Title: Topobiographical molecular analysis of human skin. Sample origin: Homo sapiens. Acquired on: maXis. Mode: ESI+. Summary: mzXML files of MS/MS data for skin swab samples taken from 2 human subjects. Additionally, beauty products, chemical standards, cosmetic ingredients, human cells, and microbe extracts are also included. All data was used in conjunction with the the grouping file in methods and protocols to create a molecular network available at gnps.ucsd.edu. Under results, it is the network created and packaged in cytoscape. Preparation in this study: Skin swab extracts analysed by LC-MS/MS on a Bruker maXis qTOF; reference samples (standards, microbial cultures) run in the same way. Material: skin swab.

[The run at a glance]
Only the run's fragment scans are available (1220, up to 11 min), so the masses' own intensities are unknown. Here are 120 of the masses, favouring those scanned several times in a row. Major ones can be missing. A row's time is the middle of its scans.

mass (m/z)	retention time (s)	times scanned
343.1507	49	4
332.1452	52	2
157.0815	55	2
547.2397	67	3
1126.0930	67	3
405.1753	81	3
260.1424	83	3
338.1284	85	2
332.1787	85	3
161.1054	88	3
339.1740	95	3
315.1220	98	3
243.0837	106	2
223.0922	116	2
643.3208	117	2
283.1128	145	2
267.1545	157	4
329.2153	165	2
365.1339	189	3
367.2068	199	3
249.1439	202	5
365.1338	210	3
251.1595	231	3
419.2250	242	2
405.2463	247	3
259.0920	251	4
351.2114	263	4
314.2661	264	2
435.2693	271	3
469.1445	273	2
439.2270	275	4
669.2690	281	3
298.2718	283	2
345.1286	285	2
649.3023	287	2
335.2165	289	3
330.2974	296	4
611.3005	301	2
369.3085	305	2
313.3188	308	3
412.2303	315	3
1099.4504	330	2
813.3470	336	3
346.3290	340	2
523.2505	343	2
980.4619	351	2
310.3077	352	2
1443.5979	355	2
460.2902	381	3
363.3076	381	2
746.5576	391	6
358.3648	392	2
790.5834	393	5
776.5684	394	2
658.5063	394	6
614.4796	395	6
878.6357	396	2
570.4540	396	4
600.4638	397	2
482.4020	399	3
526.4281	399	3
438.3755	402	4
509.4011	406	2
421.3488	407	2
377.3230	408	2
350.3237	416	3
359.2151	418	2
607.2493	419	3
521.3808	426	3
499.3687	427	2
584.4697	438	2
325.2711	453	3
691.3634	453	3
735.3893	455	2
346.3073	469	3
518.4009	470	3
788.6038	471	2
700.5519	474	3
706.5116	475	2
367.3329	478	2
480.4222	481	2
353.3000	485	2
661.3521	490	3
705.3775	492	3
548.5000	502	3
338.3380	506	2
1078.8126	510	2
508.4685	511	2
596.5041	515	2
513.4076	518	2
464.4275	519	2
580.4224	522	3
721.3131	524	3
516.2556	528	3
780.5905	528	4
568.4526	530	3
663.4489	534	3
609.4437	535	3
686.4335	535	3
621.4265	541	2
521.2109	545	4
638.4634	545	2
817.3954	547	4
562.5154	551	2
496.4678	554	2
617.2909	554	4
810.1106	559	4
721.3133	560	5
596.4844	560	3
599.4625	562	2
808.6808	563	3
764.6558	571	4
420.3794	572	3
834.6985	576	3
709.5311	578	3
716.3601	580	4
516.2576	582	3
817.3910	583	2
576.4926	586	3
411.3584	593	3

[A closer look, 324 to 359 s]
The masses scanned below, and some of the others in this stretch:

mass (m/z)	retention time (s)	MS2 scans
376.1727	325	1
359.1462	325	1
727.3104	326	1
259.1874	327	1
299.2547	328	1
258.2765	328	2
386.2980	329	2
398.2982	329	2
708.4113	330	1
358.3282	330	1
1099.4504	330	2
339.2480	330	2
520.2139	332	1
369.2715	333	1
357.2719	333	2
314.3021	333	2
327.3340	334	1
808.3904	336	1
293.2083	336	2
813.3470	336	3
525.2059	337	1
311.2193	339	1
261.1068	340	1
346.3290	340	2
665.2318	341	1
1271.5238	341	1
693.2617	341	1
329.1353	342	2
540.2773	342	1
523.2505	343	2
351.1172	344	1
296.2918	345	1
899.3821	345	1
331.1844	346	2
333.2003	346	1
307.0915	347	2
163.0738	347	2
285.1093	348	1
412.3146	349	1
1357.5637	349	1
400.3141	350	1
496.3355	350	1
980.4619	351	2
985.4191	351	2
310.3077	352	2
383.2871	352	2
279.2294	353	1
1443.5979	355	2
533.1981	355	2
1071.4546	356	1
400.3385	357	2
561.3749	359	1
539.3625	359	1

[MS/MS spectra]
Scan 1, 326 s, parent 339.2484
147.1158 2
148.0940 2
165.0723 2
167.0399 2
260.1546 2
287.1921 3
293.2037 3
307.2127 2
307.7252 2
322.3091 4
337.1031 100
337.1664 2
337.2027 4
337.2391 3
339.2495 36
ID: Ion formula probably C18H36NaO4+. This scan alone may not settle the call. Some main peaks are unassigned, so the spectrum may be mixed.

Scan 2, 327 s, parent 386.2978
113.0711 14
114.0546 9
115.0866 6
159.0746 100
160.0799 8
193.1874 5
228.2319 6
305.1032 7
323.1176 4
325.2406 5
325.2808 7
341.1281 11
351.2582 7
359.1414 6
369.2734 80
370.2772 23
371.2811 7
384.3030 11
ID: Ion formula probably C20H40N3O4+. This scan alone may not settle the call. Estimated probability 0.73.
Assigned peaks: 369.2734 C20H37N2O4+ (NH3 lost); 351.2582 C20H35N2O3+ (H2O + NH3 lost); 325.2808 C19H37N2O2+ (CH3NO2 lost); 228.2319 C14H30NO+; 159.0746 C6H11N2O3+; 115.0866 C5H11N2O+; 114.0546 C5H8NO2+; 113.0711 C5H9N2O+

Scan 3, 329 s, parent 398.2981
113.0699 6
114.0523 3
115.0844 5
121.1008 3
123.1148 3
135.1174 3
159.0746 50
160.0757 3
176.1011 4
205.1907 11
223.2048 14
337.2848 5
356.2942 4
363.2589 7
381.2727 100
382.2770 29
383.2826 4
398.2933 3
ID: Ion C21H40N3O4+, likely [M+H]+ of C21H39N3O4; structure open. Estimated probability 0.91. Class: Carboxylic acids and derivatives.
Assigned peaks: 381.2727 C21H37N2O4+ (NH3 lost); 363.2589 C21H35N2O3+ (H2O + NH3 lost); 337.2848 C20H37N2O2+ (CH3NO2 lost); 223.2048 C15H27O+; 205.1907 C10H25N2O2+; 159.0746 C6H11N2O3+; 115.0844 C5H11N2O+; 113.0699 C5H9N2O+

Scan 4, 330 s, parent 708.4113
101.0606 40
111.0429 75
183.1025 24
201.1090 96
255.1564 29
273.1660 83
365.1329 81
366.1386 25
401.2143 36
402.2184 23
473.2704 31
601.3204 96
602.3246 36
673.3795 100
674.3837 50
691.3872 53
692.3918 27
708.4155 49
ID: Ion formula probably C34H62NO14+. Estimated probability 0.82.
Assigned peaks: 708.4155 C34H62NO14+ precursor; 691.3872 C34H59O14+ (NH3 lost); 673.3795 C34H57O13+ (H2O + NH3 lost); 473.2704 C24H41O9+; 401.2143 C20H33O8+; 273.1660 C14H25O5+; 255.1564 C14H23O4+; 201.1090 C10H17O4+; 111.0429 C6H7O2+; 101.0606 C5H9O2+

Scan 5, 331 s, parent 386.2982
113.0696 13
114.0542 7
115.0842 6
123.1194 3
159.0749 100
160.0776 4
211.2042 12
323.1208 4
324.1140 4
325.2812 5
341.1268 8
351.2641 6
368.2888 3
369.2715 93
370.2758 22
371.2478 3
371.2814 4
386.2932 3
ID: Ion formula probably C20H40N3O4+. This scan alone may not settle the call. Estimated probability 0.73.
Assigned peaks: 369.2715 C20H37N2O4+ (NH3 lost); 351.2641 C20H35N2O3+ (H2O + NH3 lost); 325.2812 C19H37N2O2+ (CH3NO2 lost); 211.2042 C14H27O+; 159.0749 C6H11N2O3+; 115.0842 C5H11N2O+; 114.0542 C5H8NO2+; 113.0696 C5H9N2O+

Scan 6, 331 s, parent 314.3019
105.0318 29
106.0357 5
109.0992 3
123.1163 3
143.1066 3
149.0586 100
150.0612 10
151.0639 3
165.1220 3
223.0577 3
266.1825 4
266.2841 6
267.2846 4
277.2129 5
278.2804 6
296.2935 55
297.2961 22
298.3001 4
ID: Composition C19H40NO2+; not identified further.

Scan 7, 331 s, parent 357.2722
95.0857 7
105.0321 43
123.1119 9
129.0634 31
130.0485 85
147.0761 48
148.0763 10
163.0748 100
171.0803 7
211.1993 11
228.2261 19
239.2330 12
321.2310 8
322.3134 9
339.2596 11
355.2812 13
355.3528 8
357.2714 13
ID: Likely Gln-C14:0, CCCCCCCCCCCCCC(=O)NC(CCC(N)=O)C(=O)O or a close isomer (C19H36N2O4, [M+H]+). Estimated probability 0.75.
Assigned peaks: 357.2714 C19H37N2O4+ precursor; 339.2596 C19H35N2O3+ (H2O lost); 239.2330 C16H31O+; 171.0803 C12H11O+; 163.0748 C10H11O2+; 148.0763 C9H10NO+; 147.0761 C5H11N2O3+; 130.0485 C5H8NO3+; 129.0634 C5H9N2O2+; 105.0321 C7H5O+; 95.0857 C7H11+
Ranked candidates for C19H36N2O4 [M+H]+: Gln-C14:0, CCCCCCCCCCCCCC(=O)NC(CCC(N)=O)C(=O)O, p=43%; 5-amino-5-oxo-4-(tetradecanoylamino)pentanoic acid, CCCCCCCCCCCCCC(=O)NC(CCC(=O)O)C(N)=O, p=7%; not listed, p=50%

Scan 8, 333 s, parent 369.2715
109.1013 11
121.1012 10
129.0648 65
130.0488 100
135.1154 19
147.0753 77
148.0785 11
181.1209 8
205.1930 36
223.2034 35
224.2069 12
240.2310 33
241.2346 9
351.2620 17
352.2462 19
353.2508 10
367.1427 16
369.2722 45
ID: Ion C20H37N2O4+, likely [M+H]+ of C20H36N2O4; structure open. Estimated probability 0.84.
Assigned peaks: 369.2722 C20H37N2O4+ precursor; 352.2462 C20H34NO4+ (NH3 lost); 351.2620 C20H35N2O3+ (H2O lost); 240.2310 C15H30NO+; 223.2034 C15H27O+; 205.1930 C15H25+; 181.1209 C11H17O2+; 147.0753 C5H11N2O3+; 135.1154 C10H15+; 130.0488 C5H8NO3+; 129.0648 C5H9N2O2+; 121.1012 C9H13+; 109.1013 C8H13+

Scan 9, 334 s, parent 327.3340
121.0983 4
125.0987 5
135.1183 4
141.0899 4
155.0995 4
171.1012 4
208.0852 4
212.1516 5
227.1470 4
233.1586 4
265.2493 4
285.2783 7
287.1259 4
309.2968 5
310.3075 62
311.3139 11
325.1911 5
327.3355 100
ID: Ion formula probably C20H43N2O+. Estimated probability 0.58.
Assigned peaks: 327.3355 C20H43N2O+ precursor; 310.3075 C20H40NO+ (NH3 lost)

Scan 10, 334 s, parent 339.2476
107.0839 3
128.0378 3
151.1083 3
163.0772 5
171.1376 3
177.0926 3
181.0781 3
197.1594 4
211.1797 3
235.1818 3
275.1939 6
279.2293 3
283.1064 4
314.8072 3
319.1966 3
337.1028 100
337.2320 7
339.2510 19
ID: Ion formula probably C18H36NaO4+. This scan alone may not settle the call. Some main peaks are unassigned, so the spectrum may be mixed.

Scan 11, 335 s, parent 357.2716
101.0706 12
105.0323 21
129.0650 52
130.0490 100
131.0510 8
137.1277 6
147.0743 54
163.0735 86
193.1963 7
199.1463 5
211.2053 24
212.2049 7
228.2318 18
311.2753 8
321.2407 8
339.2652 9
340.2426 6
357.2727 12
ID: Tentatively Gln-C14:0, CCCCCCCCCCCCCC(=O)NC(CCC(N)=O)C(=O)O or a related isomer (C19H36N2O4, [M+H]+). This scan alone may not settle the call. Estimated probability 0.52.
Assigned peaks: 357.2727 C19H37N2O4+ precursor; 340.2426 C19H34NO4+ (NH3 lost); 339.2652 C19H35N2O3+ (H2O lost); 228.2318 C14H30NO+; 211.2053 C14H27O+; 193.1963 C14H25+; 163.0735 C10H11O2+; 147.0743 C5H11N2O3+; 130.0490 C5H8NO3+; 129.0650 C5H9N2O2+; 105.0323 C7H5O+; 101.0706 C4H9N2O+
Ranked candidates for C19H36N2O4 [M+H]+: Gln-C14:0, CCCCCCCCCCCCCC(=O)NC(CCC(N)=O)C(=O)O, p=15%; 5-amino-5-oxo-4-(tetradecanoylamino)pentanoic acid, CCCCCCCCCCCCCC(=O)NC(CCC(=O)O)C(N)=O, p=3%; not listed, p=82%

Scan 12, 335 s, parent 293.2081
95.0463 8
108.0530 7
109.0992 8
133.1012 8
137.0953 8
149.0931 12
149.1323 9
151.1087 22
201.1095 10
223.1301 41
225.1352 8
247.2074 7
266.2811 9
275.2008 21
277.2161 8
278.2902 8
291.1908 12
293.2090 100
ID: Ion formula probably C18H29O3+. This scan alone may not settle the call.

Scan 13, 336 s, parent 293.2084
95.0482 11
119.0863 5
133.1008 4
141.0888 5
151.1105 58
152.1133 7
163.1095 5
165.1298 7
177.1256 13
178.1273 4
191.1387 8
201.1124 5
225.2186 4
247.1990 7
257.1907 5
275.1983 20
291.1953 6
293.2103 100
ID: Ion formula probably C18H29O3+. Estimated probability 0.57.
Assigned peaks: 293.2103 C18H29O3+ precursor; 275.1983 C18H27O2+ (H2O lost); 257.1907 C18H25O+ (2 H2O lost); 177.1256 C12H17O+; 163.1095 C11H15O+; 151.1105 C10H15O+; 141.0888 C8H13O2+; 133.1008 C10H13+; 119.0863 C9H11+; 95.0482 C6H7O+
Ranked candidates for C18H28O3 [M+H]+: Mueggelone, CCC=CCC1OC1C=CC1CCCCCCCC(=O)O1, p=10%; 12,13(S)-EOTrE, CCC=CCC1OC1=CC=CCCCCCCCC(=O)O, p=6%; not listed, p=84%

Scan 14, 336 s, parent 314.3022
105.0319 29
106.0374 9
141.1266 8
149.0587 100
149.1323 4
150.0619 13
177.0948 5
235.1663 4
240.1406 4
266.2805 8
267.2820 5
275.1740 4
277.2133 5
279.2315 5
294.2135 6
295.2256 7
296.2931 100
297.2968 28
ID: Composition C19H40NO2+; not identified further.

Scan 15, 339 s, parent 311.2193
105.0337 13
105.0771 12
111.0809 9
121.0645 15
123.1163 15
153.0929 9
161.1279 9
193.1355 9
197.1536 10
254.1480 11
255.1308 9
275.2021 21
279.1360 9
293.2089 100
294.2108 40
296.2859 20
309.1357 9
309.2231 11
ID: Ion formula probably C18H31O4+. This scan alone may not settle the call. Estimated probability 0.86.
Assigned peaks: 293.2089 C18H29O3+ (H2O lost); 275.2021 C18H27O2+ (2 H2O lost); 197.1536 C12H21O2+; 123.1163 C9H15+; 121.0645 C8H9O+; 111.0809 C7H11O+; 105.0337 C7H5O+

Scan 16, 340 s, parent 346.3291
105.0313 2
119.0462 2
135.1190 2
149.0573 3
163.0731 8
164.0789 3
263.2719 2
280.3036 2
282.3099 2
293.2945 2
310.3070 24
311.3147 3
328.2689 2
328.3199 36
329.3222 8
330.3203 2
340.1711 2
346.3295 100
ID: Ion formula probably C20H44NO3+. Estimated probability 0.57.
Assigned peaks: 346.3295 C20H44NO3+ precursor; 328.3199 C20H42NO2+ (H2O lost); 310.3070 C20H40NO+ (2 H2O lost); 263.2719 C19H35+

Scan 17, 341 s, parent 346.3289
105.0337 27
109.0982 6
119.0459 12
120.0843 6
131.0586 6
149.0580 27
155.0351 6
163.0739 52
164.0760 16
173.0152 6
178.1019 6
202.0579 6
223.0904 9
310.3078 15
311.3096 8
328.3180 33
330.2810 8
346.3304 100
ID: Ion formula probably C20H44NO3+. This scan alone may not settle the call.

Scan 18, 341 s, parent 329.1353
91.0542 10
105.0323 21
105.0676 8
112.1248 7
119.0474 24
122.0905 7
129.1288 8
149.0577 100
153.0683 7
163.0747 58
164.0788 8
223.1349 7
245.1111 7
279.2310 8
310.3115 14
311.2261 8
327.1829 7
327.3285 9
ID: Ion formula probably C19H21O5+. This scan alone may not settle the call. Estimated probability 0.80.
Assigned peaks: 163.0747 C10H11O2+; 153.0683 C12H9+; 149.0577 C9H9O2+; 119.0474 C8H7O+; 105.0676 C8H9+; 105.0323 C7H5O+; 91.0542 C7H7+

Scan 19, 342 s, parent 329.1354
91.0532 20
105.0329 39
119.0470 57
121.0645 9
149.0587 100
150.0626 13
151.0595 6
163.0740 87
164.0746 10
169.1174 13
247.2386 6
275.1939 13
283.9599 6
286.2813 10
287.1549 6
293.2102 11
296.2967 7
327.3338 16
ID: Composition C19H21O5+; not identified further. This scan alone may not settle the call. Estimated probability 0.92.
Assigned peaks: 163.0740 C10H11O2+; 151.0595 C5H11O5+; 149.0587 C9H9O2+; 121.0645 C8H9O+; 119.0470 C8H7O+; 105.0329 C7H5O+; 91.0532 C7H7+

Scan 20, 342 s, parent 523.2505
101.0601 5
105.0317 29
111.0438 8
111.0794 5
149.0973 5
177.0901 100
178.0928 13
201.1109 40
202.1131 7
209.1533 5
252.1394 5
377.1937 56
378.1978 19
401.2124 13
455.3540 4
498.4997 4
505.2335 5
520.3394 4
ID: Ion formula probably C27H39O10+. This scan alone may not settle the call. Estimated probability 0.77.
Assigned peaks: 401.2124 C20H33O8+; 377.1937 C21H29O6+; 209.1533 C13H21O2+; 201.1109 C10H17O4+; 177.0901 C11H13O2+; 111.0794 C7H11O+; 111.0438 C6H7O2+; 105.0317 C7H5O+; 101.0601 C5H9O2+

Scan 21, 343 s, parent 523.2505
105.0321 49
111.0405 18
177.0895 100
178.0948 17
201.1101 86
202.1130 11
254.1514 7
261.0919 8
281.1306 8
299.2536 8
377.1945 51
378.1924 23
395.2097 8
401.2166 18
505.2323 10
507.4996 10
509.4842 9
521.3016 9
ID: Ion formula probably C27H39O10+. This scan alone may not settle the call. Estimated probability 0.79.
Assigned peaks: 401.2166 C20H33O8+; 377.1945 C21H29O6+; 281.1306 C22H17+; 261.0919 C18H13O2+; 201.1101 C10H17O4+; 177.0895 C11H13O2+; 105.0321 C7H5O+

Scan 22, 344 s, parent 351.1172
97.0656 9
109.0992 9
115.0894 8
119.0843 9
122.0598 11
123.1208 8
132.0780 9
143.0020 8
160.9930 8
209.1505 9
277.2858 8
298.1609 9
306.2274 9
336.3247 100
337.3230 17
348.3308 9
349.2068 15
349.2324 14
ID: Composition C19H20NaO5+; not identified further. Another ion of the same compound would help confirm this. Some main peaks are unassigned, so the spectrum may be mixed.

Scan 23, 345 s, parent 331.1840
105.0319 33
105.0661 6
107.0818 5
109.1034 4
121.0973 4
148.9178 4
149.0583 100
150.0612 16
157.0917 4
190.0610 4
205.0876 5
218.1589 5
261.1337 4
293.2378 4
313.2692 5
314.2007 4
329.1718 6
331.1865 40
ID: Ion formula probably C18H28NaO4+. This scan alone may not settle the call. Estimated probability 0.68.
Ranked candidates for C18H28O4 [M+Na]+: 2-(2-heptoxyethoxy)ethyl benzoate, CCCCCCCOCCOCCOC(=O)c1ccccc1, p=24%; not listed, p=76%

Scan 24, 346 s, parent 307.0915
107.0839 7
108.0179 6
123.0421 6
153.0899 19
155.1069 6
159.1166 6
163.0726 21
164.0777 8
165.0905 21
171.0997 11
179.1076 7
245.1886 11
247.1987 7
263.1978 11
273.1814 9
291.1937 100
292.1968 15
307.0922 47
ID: Ion formula probably C17H16NaO4+. Some main peaks are unassigned, so the spectrum may be mixed.

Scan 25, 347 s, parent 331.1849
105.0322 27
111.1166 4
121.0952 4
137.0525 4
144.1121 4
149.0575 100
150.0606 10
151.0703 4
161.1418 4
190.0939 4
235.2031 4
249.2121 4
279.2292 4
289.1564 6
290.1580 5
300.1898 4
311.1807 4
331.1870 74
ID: Ion formula probably C18H28NaO4+. This scan alone may not settle the call. Estimated probability 0.72.
Assigned peaks: 331.1870 C18H28NaO4+ precursor; 111.1166 C8H15+
Ranked candidates for C18H28O4 [M+Na]+: 2-(2-heptoxyethoxy)ethyl benzoate, CCCCCCCOCCOCCOC(=O)c1ccccc1, p=24%; not listed, p=76%

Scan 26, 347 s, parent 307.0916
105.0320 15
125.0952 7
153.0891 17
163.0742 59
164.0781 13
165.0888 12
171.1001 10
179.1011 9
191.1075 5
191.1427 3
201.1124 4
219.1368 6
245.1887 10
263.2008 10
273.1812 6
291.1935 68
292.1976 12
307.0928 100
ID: Ion formula probably C17H16NaO4+.

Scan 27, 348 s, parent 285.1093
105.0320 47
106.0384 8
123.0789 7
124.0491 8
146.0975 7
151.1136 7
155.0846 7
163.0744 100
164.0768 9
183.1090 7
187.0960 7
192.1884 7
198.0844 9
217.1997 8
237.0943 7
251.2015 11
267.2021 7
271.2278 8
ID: [M+H]+ of C17H16O4; best candidate, uncertain: CC(COC(=O)c1ccccc1)OC(=O)c1ccccc1. Estimated probability 0.63.
Assigned peaks: 163.0744 C10H11O2+; 155.0846 C12H11+; 123.0789 C8H11O+; 105.0320 C7H5O+
Ranked candidates for C17H16O4 [M+H]+: CC(COC(=O)c1ccccc1)OC(=O)c1ccccc1, p=63%; 3-benzoyloxypropyl benzoate, O=C(OCCCOC(=O)c1ccccc1)c1ccccc1, p=14%; not listed, p=23%

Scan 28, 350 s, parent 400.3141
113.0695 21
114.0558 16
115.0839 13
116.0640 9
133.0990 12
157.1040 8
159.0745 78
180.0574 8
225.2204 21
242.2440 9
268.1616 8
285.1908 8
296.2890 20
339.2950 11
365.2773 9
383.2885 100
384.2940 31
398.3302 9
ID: Ion formula probably C21H42N3O4+. Estimated probability 0.58.
Assigned peaks: 383.2885 C21H39N2O4+ (NH3 lost); 365.2773 C21H37N2O3+ (H2O + NH3 lost); 339.2950 C20H39N2O2+ (CH3NO2 lost); 242.2440 C15H32NO+; 225.2204 C15H29O+; 159.0745 C6H11N2O3+; 133.0990 C10H13+; 114.0558 C5H8NO2+; 113.0695 C5H9N2O+

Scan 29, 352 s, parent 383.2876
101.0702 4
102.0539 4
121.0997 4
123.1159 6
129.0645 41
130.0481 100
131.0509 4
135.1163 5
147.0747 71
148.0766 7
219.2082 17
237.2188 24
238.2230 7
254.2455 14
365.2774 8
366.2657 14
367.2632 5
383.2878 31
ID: A weak lead: FA 16:1 amide of glutamine, C21H38N2O4, [M+H]+. Estimated probability 0.54.
Assigned peaks: 383.2878 C21H39N2O4+ precursor; 366.2657 C21H36NO4+ (NH3 lost); 365.2774 C21H37N2O3+ (H2O lost); 254.2455 C16H32NO+; 237.2188 C16H29O+; 219.2082 C16H27+; 147.0747 C5H11N2O3+; 135.1163 C10H15+; 130.0481 C5H8NO3+; 129.0645 C5H9N2O2+; 123.1159 C9H15+; 121.0997 C9H13+

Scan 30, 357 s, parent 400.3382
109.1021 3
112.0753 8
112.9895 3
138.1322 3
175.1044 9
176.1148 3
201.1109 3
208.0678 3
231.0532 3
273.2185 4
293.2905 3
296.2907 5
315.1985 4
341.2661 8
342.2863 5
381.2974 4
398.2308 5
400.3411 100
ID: Ion formula probably C23H46NO4+. This scan alone may not settle the call.

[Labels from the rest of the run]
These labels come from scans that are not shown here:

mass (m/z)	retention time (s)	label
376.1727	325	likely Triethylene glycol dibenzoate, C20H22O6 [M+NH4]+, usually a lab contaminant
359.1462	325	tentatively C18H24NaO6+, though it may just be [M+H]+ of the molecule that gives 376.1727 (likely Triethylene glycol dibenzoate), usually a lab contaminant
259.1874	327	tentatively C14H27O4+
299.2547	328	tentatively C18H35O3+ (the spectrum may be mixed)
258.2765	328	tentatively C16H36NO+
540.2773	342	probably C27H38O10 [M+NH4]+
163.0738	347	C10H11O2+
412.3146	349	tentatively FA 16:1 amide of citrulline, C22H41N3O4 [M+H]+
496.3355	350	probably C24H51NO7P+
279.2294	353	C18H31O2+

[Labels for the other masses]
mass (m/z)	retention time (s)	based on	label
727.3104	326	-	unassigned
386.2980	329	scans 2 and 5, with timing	probably [M+NH4]+ of the molecule that gives 369.2715 (C20H36N2O4)
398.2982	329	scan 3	probably C21H39N3O4 [M+H]+
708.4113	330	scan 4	tentatively C34H62NO14+
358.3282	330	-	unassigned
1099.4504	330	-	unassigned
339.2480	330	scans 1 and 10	tentatively C18H36NaO4+ (the spectrum may be mixed)
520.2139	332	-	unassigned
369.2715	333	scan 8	probably C20H36N2O4 [M+H]+
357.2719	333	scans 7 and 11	likely Gln-C14:0 or an isomer, C19H36N2O4 [M+H]+
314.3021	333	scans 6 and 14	probably C19H40NO2+
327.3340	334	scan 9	tentatively C20H43N2O+
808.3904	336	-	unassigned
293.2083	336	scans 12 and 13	tentatively C18H29O3+
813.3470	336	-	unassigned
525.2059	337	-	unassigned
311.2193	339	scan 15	tentatively C18H31O4+
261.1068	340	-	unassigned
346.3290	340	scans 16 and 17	tentatively C20H44NO3+
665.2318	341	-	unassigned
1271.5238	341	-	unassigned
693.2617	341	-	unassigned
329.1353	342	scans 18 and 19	tentatively C19H21O5+
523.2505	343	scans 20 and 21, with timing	probably [M+H]+ of the molecule that gives 540.2773 (C27H38O10)
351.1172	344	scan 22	probably C19H20NaO5+ (the spectrum may be mixed)
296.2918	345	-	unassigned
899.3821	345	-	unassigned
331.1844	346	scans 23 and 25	tentatively C18H28NaO4+
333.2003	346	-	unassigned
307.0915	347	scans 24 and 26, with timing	probably [M+Na]+ of the molecule that gives 285.1093 (tentatively CC(COC(=O)c1ccccc1)OC(=O)c1ccccc1), usually a lab contaminant
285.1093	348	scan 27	tentatively CC(COC(=O)c1ccccc1)OC(=O)c1ccccc1, C17H16O4 [M+H]+, usually a lab contaminant
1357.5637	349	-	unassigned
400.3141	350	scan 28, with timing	probably [M+NH4]+ of the molecule that gives 383.2871 (tentatively FA 16:1 amide of glutamine)
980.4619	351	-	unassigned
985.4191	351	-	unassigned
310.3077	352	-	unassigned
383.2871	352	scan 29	tentatively FA 16:1 amide of glutamine, C21H38N2O4 [M+H]+
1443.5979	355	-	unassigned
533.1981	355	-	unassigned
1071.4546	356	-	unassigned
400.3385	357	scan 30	tentatively C23H46NO4+
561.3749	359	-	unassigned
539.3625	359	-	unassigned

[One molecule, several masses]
- At 333 s, 2 masses probably come from one molecule, C20H36N2O4: 369.2715 [M+H]+ and 386.2980 [M+NH4]+.
- At 342 s, 2 masses probably come from one molecule, C27H38O10: 540.2773 [M+NH4]+ and 523.2505 [M+H]+.
- At 348 s, 2 masses probably come from one molecule, tentatively CC(COC(=O)c1ccccc1)OC(=O)c1ccccc1 (C17H16O4), usually a lab contaminant: 285.1093 [M+H]+ and 307.0915 [M+Na]+.
- At 352 s, 2 masses probably come from one molecule, tentatively FA 16:1 amide of glutamine (C21H38N2O4): 383.2871 [M+H]+ and 400.3141 [M+NH4]+.